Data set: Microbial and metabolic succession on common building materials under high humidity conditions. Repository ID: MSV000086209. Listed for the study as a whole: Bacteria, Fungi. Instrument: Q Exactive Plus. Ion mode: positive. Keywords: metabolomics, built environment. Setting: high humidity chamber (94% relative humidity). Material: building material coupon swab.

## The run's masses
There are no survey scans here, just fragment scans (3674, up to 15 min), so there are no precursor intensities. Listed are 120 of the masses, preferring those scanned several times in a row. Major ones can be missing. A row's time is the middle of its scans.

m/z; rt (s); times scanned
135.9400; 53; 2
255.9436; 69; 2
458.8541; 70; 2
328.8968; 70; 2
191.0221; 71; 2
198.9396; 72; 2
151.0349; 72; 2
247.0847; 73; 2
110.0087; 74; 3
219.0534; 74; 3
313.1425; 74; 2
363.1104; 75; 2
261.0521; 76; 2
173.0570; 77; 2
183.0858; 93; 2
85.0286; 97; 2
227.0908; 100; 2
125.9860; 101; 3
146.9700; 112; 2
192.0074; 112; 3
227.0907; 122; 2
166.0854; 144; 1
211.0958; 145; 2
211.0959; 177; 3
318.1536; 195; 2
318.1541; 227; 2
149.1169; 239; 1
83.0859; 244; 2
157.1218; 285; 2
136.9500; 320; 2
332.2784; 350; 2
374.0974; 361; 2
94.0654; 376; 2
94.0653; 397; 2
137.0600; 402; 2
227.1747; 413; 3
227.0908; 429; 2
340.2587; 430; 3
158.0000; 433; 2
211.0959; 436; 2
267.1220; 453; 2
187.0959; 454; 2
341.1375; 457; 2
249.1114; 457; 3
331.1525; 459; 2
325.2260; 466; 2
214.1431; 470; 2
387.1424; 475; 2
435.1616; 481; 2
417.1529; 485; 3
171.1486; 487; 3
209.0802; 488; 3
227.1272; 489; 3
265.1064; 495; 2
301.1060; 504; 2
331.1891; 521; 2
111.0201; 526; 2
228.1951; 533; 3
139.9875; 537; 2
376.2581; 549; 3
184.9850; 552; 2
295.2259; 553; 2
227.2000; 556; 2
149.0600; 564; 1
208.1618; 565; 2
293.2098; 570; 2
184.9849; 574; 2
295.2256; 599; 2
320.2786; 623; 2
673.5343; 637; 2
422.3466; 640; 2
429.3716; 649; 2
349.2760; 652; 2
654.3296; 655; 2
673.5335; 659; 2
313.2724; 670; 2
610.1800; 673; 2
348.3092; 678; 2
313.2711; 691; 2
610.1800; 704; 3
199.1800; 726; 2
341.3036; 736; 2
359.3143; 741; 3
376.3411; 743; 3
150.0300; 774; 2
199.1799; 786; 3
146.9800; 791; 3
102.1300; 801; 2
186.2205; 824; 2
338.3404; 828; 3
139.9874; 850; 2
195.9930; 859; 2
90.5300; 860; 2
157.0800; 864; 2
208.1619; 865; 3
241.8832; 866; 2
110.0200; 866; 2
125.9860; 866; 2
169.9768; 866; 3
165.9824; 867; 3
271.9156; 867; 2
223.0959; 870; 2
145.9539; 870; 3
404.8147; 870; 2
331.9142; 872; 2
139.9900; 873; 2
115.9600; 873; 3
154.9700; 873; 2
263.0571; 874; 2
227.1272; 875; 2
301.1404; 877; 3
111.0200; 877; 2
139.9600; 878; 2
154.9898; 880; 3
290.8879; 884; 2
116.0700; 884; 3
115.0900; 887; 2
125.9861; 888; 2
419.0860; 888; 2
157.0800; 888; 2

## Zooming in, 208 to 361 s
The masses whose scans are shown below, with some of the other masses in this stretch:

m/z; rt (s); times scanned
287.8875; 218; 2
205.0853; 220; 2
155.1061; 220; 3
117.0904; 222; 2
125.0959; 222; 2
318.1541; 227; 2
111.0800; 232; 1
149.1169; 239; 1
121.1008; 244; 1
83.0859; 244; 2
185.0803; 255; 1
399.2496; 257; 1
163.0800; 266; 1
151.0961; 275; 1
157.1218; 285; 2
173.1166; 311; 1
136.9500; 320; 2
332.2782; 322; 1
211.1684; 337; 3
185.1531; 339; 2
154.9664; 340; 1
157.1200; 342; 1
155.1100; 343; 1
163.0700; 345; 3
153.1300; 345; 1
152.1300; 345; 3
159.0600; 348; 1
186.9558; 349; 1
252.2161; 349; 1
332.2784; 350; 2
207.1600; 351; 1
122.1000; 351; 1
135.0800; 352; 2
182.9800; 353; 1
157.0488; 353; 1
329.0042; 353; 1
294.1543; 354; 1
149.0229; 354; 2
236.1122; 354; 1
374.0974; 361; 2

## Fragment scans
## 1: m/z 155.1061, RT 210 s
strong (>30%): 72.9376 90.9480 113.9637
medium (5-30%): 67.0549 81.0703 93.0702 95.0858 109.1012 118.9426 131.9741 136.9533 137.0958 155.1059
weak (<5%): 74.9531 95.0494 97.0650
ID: Ion C9H15O2+, likely [M+H]+ of C9H14O2; structure open. Much of the strong signal is not assigned to this ion.

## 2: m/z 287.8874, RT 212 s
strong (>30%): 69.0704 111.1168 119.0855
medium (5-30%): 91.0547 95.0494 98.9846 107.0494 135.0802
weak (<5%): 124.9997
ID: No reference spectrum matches. No confident formula. Small ions: 69.0704 C5H9+.

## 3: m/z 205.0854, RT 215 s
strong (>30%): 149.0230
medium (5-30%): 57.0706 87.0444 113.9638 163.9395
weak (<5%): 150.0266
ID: Tentatively Monobutyl phthalate, CCCCOC(=O)c1ccccc1C(=O)O (C12H14O4, [M+H-H2O]+).
Chance of each structure for C12H14O4 [M+H-H2O]+: Monobutyl phthalate, CCCCOC(=O)c1ccccc1C(=O)O 0.64 | not listed 0.36
Assigned peaks: 57.0706 C4H9+ loss of C8H4O3 | 87.0444 C4H7O2+ loss of C8H6O | 149.0230 C8H5O3+ loss of C4H8

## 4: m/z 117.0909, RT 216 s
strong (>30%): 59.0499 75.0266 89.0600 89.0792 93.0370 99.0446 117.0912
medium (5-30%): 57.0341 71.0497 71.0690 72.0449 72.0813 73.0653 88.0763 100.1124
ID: Composition C6H13O2+; not identified further. Much of the strong signal is not assigned to this ion.

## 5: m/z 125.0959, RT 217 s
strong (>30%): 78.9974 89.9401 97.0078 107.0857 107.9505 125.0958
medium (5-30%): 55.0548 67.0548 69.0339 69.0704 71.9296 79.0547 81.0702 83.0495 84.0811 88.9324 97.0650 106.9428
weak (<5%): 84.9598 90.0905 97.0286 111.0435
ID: Composition C8H13O+; not identified further. A better scan would help confirm this. Much of the strong signal is not assigned to this ion.

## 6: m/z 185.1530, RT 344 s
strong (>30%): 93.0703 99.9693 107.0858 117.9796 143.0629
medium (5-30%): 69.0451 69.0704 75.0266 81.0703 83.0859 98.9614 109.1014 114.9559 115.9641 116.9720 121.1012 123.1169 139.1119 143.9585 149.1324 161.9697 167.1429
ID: Ion C11H21O2+, likely [M+H]+ of C11H20O2; structure open. Much of the strong signal is not assigned to this ion.

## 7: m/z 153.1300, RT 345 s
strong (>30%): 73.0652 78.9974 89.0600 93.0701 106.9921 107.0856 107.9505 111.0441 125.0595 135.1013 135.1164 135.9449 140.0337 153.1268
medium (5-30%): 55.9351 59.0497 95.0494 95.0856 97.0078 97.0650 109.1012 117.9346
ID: Composition C10H17O+; not identified further. Much of the strong signal is not assigned to this ion.

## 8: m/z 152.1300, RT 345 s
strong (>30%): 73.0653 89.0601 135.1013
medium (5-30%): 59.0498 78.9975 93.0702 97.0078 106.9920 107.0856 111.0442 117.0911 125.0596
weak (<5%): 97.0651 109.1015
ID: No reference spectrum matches. No confident formula. Small ions: 107.0856 C8H11+, 93.0702 C7H9+.

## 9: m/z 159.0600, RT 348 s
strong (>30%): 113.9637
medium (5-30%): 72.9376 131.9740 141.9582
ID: Reads as inorganic or metal-containing ion.

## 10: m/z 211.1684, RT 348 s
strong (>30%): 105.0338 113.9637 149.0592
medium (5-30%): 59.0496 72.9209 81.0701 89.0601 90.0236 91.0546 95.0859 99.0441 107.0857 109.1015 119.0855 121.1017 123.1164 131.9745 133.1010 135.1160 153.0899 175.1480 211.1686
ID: Ion C13H23O2+, likely [M+H]+ of C13H22O2; structure open.

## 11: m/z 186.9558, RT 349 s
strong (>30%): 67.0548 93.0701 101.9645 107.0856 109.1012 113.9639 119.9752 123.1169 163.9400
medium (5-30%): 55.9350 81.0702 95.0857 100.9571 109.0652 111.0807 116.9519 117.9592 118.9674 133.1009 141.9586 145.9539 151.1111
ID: Reads as inorganic or metal-containing ion.

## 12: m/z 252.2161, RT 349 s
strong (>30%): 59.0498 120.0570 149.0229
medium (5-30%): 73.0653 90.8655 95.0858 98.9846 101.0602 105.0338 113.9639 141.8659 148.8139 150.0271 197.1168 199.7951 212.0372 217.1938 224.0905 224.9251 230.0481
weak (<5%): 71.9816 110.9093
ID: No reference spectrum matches. No confident formula.

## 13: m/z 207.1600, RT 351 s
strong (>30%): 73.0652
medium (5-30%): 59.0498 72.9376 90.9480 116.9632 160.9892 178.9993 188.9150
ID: Ion C10H23O4+, likely [M+H]+ of C10H22O4; structure open. Class: Organooxygen compounds. A better scan would help confirm this.
Chance of each structure for C10H22O4 [M+H]+: COCC(C)OCC(C)OCC(C)O 0.34 | 2-[2-(2-methoxypropoxy)propoxy]propan-1-ol, COC(C)COC(C)COC(C)CO 0.07 | 1-[2-(2-methoxypropoxy)propoxy]propan-2-ol, COC(C)COC(C)COCC(C)O 0.03 | not listed 0.56
Assigned peaks: 59.0498 C3H7O+ loss of C7H16O3 | 73.0652 C4H9O+ loss of C6H14O3

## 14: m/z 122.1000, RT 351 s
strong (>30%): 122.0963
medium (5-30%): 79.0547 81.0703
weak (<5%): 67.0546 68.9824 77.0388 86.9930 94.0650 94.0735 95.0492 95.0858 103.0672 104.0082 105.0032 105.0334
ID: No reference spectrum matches. No confident formula.

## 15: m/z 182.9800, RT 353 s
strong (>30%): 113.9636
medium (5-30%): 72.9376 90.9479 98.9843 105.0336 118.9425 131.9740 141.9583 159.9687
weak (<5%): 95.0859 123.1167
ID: Reads as inorganic or metal-containing ion.

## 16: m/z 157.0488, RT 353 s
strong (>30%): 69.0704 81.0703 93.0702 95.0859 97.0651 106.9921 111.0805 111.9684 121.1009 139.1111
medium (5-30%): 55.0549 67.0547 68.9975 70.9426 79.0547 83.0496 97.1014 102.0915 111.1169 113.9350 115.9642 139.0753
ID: Tentative composition C7H9O4+. May be an in-source fragment. Much of the strong signal is not assigned to this ion.

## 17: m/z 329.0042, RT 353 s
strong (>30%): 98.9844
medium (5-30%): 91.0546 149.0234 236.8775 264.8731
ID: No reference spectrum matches. Tentative formulas, best first: C12H10O9P+ 0.52. If C12H10O9P+: fragment formulas: 149.0234 C8H5O3+, 98.9844 H4O4P+, 91.0546 C7H7+.

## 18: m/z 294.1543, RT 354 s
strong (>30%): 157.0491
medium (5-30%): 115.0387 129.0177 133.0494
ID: [M+NH4]+ of C12H20O7, probably Triethyl citrate, CCOC(=O)CC(O)(CC(=O)OCC)C(=O)OCC.
Chance of each structure for C12H20O7 [M+NH4]+: Triethyl citrate, CCOC(=O)CC(O)(CC(=O)OCC)C(=O)OCC 0.88 | not listed 0.12
Assigned peaks: 115.0387 C5H7O3+ loss of C7H17NO4 | 129.0177 C5H5O4+ | 133.0494 C5H9O4+ loss of C7H15NO3 | 157.0491 C7H9O4+

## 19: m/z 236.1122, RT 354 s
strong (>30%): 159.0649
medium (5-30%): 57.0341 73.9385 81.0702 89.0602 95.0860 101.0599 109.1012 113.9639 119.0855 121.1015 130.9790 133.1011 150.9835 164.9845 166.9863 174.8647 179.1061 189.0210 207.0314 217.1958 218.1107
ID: Tentatively triacetin, CC(=O)OCC(COC(C)=O)OC(C)=O (C9H14O6, [M+NH4]+).
Chance of each structure for C9H14O6 [M+NH4]+: triacetin, CC(=O)OCC(COC(C)=O)OC(C)=O 0.55 | 1,1-diacetyloxypropan-2-yl acetate, CC(=O)OC(C)C(OC(C)=O)OC(C)=O 0.08 | not listed 0.37
Assigned peaks: 57.0341 C3H5O+ loss of C6H13NO5 | 81.0702 C6H9+ loss of C3H9NO6 | 89.0602 C4H9O2+ loss of C5H9NO4 | 95.0860 C7H11+ loss of C2H7NO6 | 101.0599 C5H9O2+ loss of C4H9NO4 | 109.1012 C8H13+ loss of CH5NO6 | 159.0649 C7H11O4+ loss of C2H7NO2

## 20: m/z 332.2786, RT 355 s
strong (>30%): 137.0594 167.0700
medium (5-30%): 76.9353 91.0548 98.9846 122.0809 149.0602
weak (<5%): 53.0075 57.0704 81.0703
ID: Tentative composition C18H38NO4+. The call may need more than this one scan.

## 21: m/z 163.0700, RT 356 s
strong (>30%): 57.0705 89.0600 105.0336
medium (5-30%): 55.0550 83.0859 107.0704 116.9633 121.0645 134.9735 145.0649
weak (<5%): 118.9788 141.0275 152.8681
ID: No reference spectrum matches. No confident formula. Small ions: 107.0704 C4H11O3+, 89.0600 C4H9O2+. Possible markers: 89.0600 (polyethylene glycol unit).

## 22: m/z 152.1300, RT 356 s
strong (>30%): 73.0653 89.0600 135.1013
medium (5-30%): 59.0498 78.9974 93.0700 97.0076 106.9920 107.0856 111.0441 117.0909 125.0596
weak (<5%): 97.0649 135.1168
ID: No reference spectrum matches. No confident formula. Small ions: 107.0856 C8H11+, 93.0700 C7H9+.

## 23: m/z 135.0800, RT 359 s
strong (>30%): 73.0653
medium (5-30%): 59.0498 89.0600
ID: Composition C9H11O+; not identified further.

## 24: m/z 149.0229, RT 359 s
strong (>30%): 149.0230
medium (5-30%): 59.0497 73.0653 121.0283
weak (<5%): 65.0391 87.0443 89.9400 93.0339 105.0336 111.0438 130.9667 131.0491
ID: Composition C8H5O3+; not identified further. May be an in-source fragment.

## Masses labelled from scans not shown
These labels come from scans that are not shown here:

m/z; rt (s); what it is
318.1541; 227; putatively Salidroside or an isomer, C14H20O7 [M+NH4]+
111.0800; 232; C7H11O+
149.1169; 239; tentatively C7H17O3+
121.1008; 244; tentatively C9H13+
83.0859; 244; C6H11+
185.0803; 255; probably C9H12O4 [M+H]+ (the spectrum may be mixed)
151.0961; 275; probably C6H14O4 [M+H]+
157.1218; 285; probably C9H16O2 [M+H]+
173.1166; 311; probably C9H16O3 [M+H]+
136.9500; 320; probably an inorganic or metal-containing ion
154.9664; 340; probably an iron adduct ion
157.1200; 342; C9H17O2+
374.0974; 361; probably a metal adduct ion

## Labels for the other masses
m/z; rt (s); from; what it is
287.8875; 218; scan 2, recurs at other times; no label (perhaps background, or a peak's tail)
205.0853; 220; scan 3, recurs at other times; tentatively Monobutyl phthalate, C12H14O4 [M+H-H2O]+, usually a lab contaminant (perhaps background, or a peak's tail)
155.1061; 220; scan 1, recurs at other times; probably C9H14O2 [M+H]+ (the spectrum may be mixed) (perhaps background, or a peak's tail)
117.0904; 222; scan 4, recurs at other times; probably C6H13O2+ (the spectrum may be mixed) (perhaps background, or a peak's tail)
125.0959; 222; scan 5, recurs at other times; probably C8H13O+ (the spectrum may be mixed) (perhaps background, or a peak's tail)
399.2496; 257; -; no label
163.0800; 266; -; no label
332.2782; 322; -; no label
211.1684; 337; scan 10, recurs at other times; probably C13H22O2 [M+H]+ (perhaps background, or a peak's tail)
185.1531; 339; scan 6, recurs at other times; probably C11H20O2 [M+H]+ (the spectrum may be mixed) (perhaps background, or a peak's tail)
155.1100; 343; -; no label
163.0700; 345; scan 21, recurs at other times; no label (perhaps background, or a peak's tail)
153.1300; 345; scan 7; probably C10H17O+ (the spectrum may be mixed)
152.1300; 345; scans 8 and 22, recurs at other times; no label (perhaps background, or a peak's tail)
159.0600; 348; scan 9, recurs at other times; probably an inorganic or metal-containing ion (perhaps background, or a peak's tail)
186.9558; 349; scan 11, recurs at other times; probably an inorganic or metal-containing ion (perhaps background, or a peak's tail)
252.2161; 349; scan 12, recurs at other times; no label (perhaps background, or a peak's tail)
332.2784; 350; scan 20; tentatively C18H38NO4+
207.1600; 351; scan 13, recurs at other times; probably C10H22O4 [M+H]+ (perhaps background, or a peak's tail)
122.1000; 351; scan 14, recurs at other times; no label (perhaps background, or a peak's tail)
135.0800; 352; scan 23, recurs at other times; probably C9H11O+ (perhaps background, or a peak's tail)
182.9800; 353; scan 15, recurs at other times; probably an inorganic or metal-containing ion (perhaps background, or a peak's tail)
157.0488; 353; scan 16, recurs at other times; tentatively C7H9O4+ (the spectrum may be mixed) (perhaps background, or a peak's tail)
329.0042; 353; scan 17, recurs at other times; no label (perhaps background, or a peak's tail)
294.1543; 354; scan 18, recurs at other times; likely Triethyl citrate, C12H20O7 [M+NH4]+, usually a lab contaminant (perhaps background, or a peak's tail)
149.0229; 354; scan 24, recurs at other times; probably C8H5O3+ (perhaps background, or a peak's tail)
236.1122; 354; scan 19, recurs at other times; tentatively triacetin, C9H14O6 [M+NH4]+ (perhaps background, or a peak's tail)